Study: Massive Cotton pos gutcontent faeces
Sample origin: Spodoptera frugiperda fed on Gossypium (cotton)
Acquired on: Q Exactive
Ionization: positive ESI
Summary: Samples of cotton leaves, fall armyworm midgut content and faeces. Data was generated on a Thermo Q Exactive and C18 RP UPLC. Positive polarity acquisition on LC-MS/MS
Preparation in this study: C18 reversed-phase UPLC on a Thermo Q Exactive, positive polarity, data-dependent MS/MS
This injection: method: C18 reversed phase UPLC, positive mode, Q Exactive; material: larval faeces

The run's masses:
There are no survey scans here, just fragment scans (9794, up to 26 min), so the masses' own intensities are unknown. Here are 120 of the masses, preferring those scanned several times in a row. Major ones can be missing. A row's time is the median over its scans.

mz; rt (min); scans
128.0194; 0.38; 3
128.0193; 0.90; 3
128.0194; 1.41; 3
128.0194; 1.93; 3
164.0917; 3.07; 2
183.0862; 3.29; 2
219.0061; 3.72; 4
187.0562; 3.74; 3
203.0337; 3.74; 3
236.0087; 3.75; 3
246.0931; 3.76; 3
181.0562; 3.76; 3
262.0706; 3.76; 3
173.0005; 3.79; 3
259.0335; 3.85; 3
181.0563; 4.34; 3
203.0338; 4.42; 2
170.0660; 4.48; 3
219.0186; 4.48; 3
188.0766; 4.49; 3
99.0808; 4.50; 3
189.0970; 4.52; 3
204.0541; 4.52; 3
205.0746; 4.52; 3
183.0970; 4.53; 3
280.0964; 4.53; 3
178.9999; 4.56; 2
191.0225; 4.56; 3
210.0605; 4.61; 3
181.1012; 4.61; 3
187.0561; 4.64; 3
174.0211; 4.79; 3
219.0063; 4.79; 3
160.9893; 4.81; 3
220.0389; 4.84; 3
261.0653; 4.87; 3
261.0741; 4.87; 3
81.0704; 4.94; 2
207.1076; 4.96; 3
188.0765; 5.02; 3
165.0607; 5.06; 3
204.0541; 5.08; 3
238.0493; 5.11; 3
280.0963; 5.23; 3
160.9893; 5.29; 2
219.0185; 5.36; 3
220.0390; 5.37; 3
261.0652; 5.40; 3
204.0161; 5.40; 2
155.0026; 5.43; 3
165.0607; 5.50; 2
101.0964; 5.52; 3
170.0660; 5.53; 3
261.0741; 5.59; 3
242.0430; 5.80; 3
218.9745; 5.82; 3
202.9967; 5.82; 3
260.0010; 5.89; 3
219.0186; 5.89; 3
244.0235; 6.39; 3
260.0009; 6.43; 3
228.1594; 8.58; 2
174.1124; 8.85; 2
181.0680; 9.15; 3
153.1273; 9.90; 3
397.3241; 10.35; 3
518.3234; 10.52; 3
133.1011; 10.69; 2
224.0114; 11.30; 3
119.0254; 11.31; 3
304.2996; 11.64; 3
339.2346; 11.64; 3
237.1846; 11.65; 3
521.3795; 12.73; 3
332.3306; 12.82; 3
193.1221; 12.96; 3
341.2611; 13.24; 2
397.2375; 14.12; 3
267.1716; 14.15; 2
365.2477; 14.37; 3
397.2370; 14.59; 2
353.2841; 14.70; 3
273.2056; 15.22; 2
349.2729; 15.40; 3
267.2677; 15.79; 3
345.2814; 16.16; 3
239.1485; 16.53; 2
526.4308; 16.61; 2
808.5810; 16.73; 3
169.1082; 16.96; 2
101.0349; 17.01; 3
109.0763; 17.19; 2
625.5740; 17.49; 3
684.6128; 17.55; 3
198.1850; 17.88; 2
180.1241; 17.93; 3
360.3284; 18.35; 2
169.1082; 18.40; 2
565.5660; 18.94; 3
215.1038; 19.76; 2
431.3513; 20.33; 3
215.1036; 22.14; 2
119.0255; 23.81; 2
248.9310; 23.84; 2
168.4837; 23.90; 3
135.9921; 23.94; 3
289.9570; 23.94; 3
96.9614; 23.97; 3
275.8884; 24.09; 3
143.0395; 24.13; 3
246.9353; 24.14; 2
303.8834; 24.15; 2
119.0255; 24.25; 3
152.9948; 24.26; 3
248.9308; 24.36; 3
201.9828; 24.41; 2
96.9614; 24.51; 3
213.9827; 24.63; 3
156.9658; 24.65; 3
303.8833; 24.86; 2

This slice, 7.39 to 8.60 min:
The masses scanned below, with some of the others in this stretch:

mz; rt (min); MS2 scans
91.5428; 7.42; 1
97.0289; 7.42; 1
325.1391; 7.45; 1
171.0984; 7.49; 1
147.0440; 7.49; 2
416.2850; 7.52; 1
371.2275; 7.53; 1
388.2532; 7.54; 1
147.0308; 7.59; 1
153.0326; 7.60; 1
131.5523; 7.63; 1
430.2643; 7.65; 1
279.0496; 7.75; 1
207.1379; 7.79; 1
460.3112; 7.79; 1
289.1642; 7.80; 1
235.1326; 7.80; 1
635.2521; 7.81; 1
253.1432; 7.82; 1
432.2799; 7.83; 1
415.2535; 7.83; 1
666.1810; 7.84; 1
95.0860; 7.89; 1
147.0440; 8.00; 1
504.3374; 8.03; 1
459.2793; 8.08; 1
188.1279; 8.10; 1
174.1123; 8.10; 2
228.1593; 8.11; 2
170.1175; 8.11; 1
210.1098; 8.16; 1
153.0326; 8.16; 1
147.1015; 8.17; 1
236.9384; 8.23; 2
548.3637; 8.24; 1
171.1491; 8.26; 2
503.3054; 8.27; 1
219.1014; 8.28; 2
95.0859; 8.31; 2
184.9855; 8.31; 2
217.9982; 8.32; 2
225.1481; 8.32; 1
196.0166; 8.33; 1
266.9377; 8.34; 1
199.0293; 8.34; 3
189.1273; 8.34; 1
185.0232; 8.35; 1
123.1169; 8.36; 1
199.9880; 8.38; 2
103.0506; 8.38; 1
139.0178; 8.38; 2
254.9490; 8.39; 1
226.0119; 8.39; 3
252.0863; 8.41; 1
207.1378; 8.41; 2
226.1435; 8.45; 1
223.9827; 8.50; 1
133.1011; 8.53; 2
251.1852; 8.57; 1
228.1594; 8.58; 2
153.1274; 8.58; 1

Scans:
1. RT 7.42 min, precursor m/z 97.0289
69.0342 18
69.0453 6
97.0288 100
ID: Composition C5H5O2+; not identified further.
Fragment ions: 97.0288 precursor | 69.0342 C4H5O+ loss of CO
Possible structures for C5H4O2 [M+H]+ (probability): 14% Furfural, O=Cc1ccco1 | 86% other

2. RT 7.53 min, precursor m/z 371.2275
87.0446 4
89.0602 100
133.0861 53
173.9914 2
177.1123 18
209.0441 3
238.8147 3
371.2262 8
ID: Composition C16H35O9+; not identified further. Likely class: Organooxygen compounds.
Fragment ions: 371.2262 precursor | 177.1123 C8H17O4+ | 133.0861 C6H13O3+ | 89.0602 C4H9O2+ | 87.0446 C4H7O2+

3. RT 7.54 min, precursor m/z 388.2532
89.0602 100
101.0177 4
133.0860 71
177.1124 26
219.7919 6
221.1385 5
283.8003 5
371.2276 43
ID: C16H34O9, seen as [M+NH4]+; assigned to Octaethylene glycol, OCCOCCOCCOCCOCCOCCOCCOCCO. Likely class: Organooxygen compounds.
Fragment ions: 371.2276 C16H35O9+ loss of NH3 | 177.1124 C8H17O4+ | 133.0860 C6H13O3+ | 89.0602 C4H9O2+
Possible structures for C16H34O9 [M+NH4]+ (probability): 91% Octaethylene glycol, OCCOCCOCCOCCOCCOCCOCCOCCO | 9% other

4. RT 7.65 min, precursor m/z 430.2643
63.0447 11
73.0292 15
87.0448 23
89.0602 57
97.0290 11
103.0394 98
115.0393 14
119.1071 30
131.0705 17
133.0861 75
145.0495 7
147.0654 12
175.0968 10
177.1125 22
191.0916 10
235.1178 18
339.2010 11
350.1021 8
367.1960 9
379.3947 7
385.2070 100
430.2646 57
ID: C18H40NO10+; most likely C18H36O10 as [M+NH4]+. No structure assigned.
Fragment ions: 430.2646 precursor | 385.2070 C16H33O10+ loss of C2H7N | 367.1960 C16H31O9+ | 339.2010 C15H31O8+ loss of C3H9NO2 | 235.1178 C10H19O6+ | 191.0916 C8H15O5+ | 177.1125 C8H17O4+ | 175.0968 C8H15O4+ | 147.0654 C6H11O4+ | 145.0495 C6H9O4+ | 133.0861 C6H13O3+ | 131.0705 C6H11O3+ | 119.1071 C6H15O2+ | 115.0393 C5H7O3+ | 103.0394 C4H7O3+ | 97.0290 C5H5O2+ | 89.0602 C4H9O2+ | 87.0448 C4H7O2+ | 73.0292 C3H5O2+ | 63.0447 C2H7O2+
Possible structures for C18H36O10 [M+NH4]+ (probability): 35% CCOC(=O)COCCOCCOCCOCCOCCOCCOCCO | 13% COC(=O)CCOCCOCCOCCOCCOCCOCCOCCO | 52% other

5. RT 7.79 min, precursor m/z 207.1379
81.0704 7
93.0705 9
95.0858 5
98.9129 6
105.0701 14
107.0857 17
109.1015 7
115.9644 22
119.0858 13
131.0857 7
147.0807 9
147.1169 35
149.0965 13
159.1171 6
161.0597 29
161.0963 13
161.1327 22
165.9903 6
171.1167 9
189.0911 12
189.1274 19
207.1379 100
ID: Composition C13H19O2+; not identified further.
Fragment ions: 207.1379 precursor | 189.1274 C13H17O+ loss of H2O | 171.1167 C13H15+ loss of 2 H2O | 161.1327 C12H17+ loss of CH2O2 | 161.0963 C11H13O+ loss of C2H6O | 159.1171 C12H15+ loss of CH4O2 | 149.0965 C10H13O+ loss of C3H6O | 147.1169 C11H15+ loss of C2H4O2 | 147.0807 C10H11O+ loss of C3H8O | 131.0857 C10H11+ loss of C3H8O2 | 119.0858 C9H11+ loss of C4H8O2 | 109.1015 C8H13+ loss of C5H6O2 | 107.0857 C8H11+ | 105.0701 C8H9+ | 95.0858 C7H11+ | 93.0705 C7H9+ | 81.0704 C6H9+
Possible structures for C13H18O2 [M+H]+ (probability): 9% CC1=CC2=CCC(C)(C)C2(O)CC(=O)C1 | 3% CC(=O)C=C=C1C(C)=CC(O)CC1(C)C | 3% 9-methyl-12-oxatetracyclo[7.2.1.15,8.01,5]tridecan-13-one, CC12CCC3(CCCC34CCC1C4=O)O2 | 85% other

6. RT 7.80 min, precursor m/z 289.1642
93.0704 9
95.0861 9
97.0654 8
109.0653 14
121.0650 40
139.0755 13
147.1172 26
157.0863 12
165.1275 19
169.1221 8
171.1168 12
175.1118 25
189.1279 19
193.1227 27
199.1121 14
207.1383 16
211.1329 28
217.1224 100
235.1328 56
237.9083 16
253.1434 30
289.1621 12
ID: C14H25O6+; most likely C14H24O6 as [M+H]+. No structure assigned.
Fragment ions: 289.1621 precursor | 253.1434 C14H21O4+ loss of 2 H2O | 235.1328 C14H19O3+ loss of 3 H2O | 217.1224 C14H17O2+ | 211.1329 C12H19O3+ loss of C2H6O3 | 207.1383 C13H19O2+ | 199.1121 C14H15O+ | 193.1227 C12H17O2+ | 189.1279 C13H17O+ | 175.1118 C12H15O+ | 171.1168 C13H15+ | 169.1221 C10H17O2+ | 165.1275 C11H17O+ | 157.0863 C8H13O3+ | 147.1172 C11H15+ | 139.0755 C8H11O2+ | 121.0650 C8H9O+ | 109.0653 C7H9O+ | 97.0654 C6H9O+ | 95.0861 C7H11+ | 93.0704 C7H9+
Possible structures for C14H24O6 [M+H]+ (probability): 22% 3,10-dihydroxy-4,9-dimethyldodec-6-enedioic acid, CC(CC=CCC(C)C(O)CC(=O)O)C(O)CC(=O)O | 78% other

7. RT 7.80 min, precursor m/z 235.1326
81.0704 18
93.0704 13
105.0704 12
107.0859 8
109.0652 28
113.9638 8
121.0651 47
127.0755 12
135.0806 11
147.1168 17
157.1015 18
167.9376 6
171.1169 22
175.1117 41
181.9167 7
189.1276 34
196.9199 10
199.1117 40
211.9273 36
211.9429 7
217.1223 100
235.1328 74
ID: Composition C14H19O3+; not identified further.
Fragment ions: 235.1328 precursor | 217.1223 C14H17O2+ loss of H2O | 199.1117 C14H15O+ loss of 2 H2O | 189.1276 C13H17O+ loss of CH2O2 | 175.1117 C12H15O+ loss of C2H4O2 | 171.1169 C13H15+ loss of CH2O2 + H2O | 157.1015 C12H13+ loss of C2H6O3 | 147.1168 C11H15+ loss of C3H4O3 | 135.0806 C9H11O+ | 127.0755 C7H11O2+ | 121.0651 C8H9O+ | 109.0652 C7H9O+ | 107.0859 C8H11+ | 105.0704 C8H9+ | 93.0704 C7H9+ | 81.0704 C6H9+

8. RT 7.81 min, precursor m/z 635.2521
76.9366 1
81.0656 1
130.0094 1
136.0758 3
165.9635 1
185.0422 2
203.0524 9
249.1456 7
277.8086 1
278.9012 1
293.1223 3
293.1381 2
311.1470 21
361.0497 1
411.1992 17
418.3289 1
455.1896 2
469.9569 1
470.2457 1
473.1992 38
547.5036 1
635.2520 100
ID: C26H44NaO16+; most likely C26H44O16 as [M+Na]+. No structure assigned.
Fragment ions: 635.2520 precursor | 473.1992 C20H34NaO11+ | 455.1896 C20H32NaO10+ | 411.1992 C19H32NaO8+ | 311.1470 C14H24NaO6+ | 293.1223 C10H22NaO8+ | 203.0524 C6H12NaO6+ | 185.0422 C6H10NaO5+
Possible structures for C26H44O16 [M+Na]+ (probability): 15% CC(CC=CCC(C)C(CC(=O)O)OC1OC(CO)C(O)C(O)C1O)C(CC(=O)O)OC1OC(CO)C(O)C(O)C1O | 85% other

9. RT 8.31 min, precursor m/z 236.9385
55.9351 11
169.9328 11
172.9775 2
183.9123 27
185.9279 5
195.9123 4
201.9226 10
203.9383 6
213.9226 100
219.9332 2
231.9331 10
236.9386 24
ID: Reads as inorganic or metal-containing ion.

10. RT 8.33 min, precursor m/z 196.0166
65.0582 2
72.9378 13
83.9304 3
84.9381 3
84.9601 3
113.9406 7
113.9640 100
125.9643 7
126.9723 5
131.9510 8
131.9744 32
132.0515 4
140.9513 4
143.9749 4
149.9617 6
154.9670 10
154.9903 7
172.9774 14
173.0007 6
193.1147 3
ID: Reads as inorganic or metal-containing ion.

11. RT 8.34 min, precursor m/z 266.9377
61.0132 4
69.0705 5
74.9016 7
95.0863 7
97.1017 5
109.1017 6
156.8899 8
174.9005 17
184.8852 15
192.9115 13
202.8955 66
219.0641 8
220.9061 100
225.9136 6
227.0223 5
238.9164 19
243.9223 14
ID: Reads as inorganic or metal-containing ion.

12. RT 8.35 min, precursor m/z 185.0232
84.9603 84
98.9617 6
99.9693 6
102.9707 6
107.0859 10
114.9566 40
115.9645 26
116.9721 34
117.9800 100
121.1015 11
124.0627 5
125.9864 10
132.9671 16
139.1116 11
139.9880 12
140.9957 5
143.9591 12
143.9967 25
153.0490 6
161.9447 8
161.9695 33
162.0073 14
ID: Reads as inorganic or metal-containing ion.

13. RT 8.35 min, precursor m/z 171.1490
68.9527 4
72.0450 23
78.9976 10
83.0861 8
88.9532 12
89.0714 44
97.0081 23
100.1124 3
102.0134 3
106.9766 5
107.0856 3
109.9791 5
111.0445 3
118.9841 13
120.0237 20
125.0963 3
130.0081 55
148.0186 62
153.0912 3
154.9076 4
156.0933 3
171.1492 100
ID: Composition C9H19N2O+; not identified further. Much of the strong signal is not assigned to this ion.

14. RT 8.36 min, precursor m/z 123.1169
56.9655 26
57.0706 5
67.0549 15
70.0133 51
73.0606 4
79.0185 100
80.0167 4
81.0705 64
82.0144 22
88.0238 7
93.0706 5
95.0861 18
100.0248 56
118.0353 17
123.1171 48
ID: Composition C9H15+; not identified further. Much of the strong signal is not assigned to this ion.

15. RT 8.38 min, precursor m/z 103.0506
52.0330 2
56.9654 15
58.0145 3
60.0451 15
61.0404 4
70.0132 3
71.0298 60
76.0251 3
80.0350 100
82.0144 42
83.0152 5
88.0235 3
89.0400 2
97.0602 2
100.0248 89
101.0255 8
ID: Mass differences fit HNCO to 60.0451. Low-mass fragments fit 60.0451 C2H6NO+.

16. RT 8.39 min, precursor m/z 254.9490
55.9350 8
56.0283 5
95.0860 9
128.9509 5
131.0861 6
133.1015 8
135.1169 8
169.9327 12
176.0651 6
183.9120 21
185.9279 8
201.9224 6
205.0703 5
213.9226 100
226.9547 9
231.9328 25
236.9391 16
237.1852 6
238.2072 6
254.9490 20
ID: Reads as inorganic or metal-containing ion.

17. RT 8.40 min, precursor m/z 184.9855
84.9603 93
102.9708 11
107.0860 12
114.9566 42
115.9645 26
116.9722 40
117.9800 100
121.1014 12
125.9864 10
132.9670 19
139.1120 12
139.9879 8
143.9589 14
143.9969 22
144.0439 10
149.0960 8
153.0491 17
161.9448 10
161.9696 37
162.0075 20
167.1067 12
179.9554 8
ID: Reads as inorganic or metal-containing ion.

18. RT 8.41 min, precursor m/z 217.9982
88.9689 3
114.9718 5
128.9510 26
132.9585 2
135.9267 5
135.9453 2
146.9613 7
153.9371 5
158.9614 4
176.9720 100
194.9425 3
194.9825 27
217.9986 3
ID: Reads as inorganic or metal-containing ion.

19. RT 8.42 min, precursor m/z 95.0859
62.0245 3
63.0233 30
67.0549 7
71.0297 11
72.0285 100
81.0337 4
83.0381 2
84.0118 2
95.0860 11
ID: Tentative composition C7H11+. Possibly formed in the source. Much of the strong signal is not assigned to this ion.

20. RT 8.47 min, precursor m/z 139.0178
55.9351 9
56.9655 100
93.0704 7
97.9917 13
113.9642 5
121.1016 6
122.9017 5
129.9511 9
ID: Reads as inorganic or metal-containing ion.

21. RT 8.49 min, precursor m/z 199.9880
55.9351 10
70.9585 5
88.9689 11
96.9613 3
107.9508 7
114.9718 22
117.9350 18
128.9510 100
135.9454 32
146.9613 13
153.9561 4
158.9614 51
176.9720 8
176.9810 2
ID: Reads as inorganic or metal-containing ion.

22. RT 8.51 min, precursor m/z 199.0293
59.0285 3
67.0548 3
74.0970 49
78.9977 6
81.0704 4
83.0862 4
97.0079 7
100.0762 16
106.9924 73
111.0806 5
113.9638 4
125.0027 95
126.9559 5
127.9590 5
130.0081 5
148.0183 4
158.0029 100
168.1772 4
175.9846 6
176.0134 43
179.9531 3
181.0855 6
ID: Unassigned.

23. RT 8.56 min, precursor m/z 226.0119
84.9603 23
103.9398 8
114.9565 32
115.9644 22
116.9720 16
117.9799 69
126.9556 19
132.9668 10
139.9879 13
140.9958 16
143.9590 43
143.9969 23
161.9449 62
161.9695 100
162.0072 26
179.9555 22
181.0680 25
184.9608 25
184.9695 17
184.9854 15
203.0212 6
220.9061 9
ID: Reads as inorganic or metal-containing ion.

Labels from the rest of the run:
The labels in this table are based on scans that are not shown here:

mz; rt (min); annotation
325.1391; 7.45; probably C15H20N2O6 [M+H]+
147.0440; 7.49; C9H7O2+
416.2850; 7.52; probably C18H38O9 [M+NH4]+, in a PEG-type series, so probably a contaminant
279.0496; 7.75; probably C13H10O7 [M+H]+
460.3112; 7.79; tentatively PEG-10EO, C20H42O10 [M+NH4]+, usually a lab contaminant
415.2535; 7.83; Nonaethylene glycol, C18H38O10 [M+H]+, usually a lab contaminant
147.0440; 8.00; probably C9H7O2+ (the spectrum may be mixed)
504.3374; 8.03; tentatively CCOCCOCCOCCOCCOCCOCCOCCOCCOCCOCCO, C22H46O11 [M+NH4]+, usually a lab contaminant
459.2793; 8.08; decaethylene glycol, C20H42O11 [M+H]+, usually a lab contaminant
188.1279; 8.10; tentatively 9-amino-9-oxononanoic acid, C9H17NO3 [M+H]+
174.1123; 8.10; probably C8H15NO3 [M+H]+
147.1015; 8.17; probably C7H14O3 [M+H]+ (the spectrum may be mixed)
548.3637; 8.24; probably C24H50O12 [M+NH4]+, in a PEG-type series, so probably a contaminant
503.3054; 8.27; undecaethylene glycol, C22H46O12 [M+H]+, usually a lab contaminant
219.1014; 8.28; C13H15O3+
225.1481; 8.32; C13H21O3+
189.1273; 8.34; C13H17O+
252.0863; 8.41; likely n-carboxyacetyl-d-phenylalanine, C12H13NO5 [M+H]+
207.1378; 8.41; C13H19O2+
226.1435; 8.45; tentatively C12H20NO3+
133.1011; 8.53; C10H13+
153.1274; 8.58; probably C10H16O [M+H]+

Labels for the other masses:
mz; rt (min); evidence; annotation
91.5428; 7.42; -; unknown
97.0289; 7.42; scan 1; C5H5O2+
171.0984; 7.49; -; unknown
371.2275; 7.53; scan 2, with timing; probably [M+H]+ of the molecule that gives 388.2532 (Octaethylene glycol), usually a lab contaminant
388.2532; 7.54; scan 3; Octaethylene glycol, C16H34O9 [M+NH4]+, usually a lab contaminant
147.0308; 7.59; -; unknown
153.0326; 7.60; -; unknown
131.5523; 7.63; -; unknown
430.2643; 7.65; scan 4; probably C18H36O10 [M+NH4]+
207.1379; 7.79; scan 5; C13H19O2+
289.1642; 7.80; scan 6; probably C14H24O6 [M+H]+
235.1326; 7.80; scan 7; C14H19O3+
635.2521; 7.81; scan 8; probably C26H44O16 [M+Na]+
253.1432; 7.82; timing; probably [M+H-2H2O]+ of the molecule that gives 289.1642 (C14H24O6)
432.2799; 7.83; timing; probably [M+NH4]+ of the molecule that gives 415.2535 (Nonaethylene glycol), usually a lab contaminant
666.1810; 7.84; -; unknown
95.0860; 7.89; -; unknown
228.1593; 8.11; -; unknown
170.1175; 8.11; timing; probably [M+H-H2O]+ of the molecule that gives 188.1279 (tentatively 9-amino-9-oxononanoic acid)
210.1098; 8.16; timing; probably [M+Na]+ of the molecule that gives 188.1279 (tentatively 9-amino-9-oxononanoic acid)
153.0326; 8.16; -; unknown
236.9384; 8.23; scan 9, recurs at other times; probably an inorganic or metal-containing ion (perhaps background, or a peak's tail)
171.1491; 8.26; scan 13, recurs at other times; probably C9H19N2O+ (the spectrum may be mixed) (perhaps background, or a peak's tail)
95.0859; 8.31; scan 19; tentatively C7H11+ (the spectrum may be mixed)
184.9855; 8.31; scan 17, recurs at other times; probably an inorganic or metal-containing ion (perhaps background, or a peak's tail)
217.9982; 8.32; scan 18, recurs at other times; probably an inorganic or metal-containing ion (perhaps background, or a peak's tail)
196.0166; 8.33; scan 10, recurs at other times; probably an inorganic or metal-containing ion (perhaps background, or a peak's tail)
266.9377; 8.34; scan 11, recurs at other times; probably an inorganic or metal-containing ion (perhaps background, or a peak's tail)
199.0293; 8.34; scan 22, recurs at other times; unknown (perhaps background, or a peak's tail)
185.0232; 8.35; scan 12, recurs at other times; probably an inorganic or metal-containing ion (perhaps background, or a peak's tail)
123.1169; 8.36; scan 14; probably C9H15+ (the spectrum may be mixed)
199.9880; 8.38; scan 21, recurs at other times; probably an inorganic or metal-containing ion (perhaps background, or a peak's tail)
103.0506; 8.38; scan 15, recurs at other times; unknown (perhaps background, or a peak's tail)
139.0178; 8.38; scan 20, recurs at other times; probably an inorganic or metal-containing ion (perhaps background, or a peak's tail)
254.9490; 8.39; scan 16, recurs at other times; probably an inorganic or metal-containing ion (perhaps background, or a peak's tail)
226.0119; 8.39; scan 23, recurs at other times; probably an inorganic or metal-containing ion (perhaps background, or a peak's tail)
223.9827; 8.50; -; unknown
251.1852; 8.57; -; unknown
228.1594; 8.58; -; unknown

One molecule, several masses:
- At 7.54 min, 2 masses probably come from one molecule, Octaethylene glycol (C16H34O9), usually a lab contaminant: 388.2532 [M+NH4]+ and 371.2275 [M+H]+.
- At 7.80 min, 2 masses probably come from one molecule, C14H24O6: 289.1642 [M+H]+ and 253.1432 [M+H-2H2O]+.
- At 7.83 min, 2 masses probably come from one molecule, Nonaethylene glycol (C18H38O10), usually a lab contaminant: 415.2535 [M+H]+ and 432.2799 [M+NH4]+.
- At 8.10 min, 3 masses probably come from one molecule, tentatively 9-amino-9-oxononanoic acid (C9H17NO3): 188.1279 [M+H]+, 210.1098 [M+Na]+ and 170.1175 [M+H-H2O]+.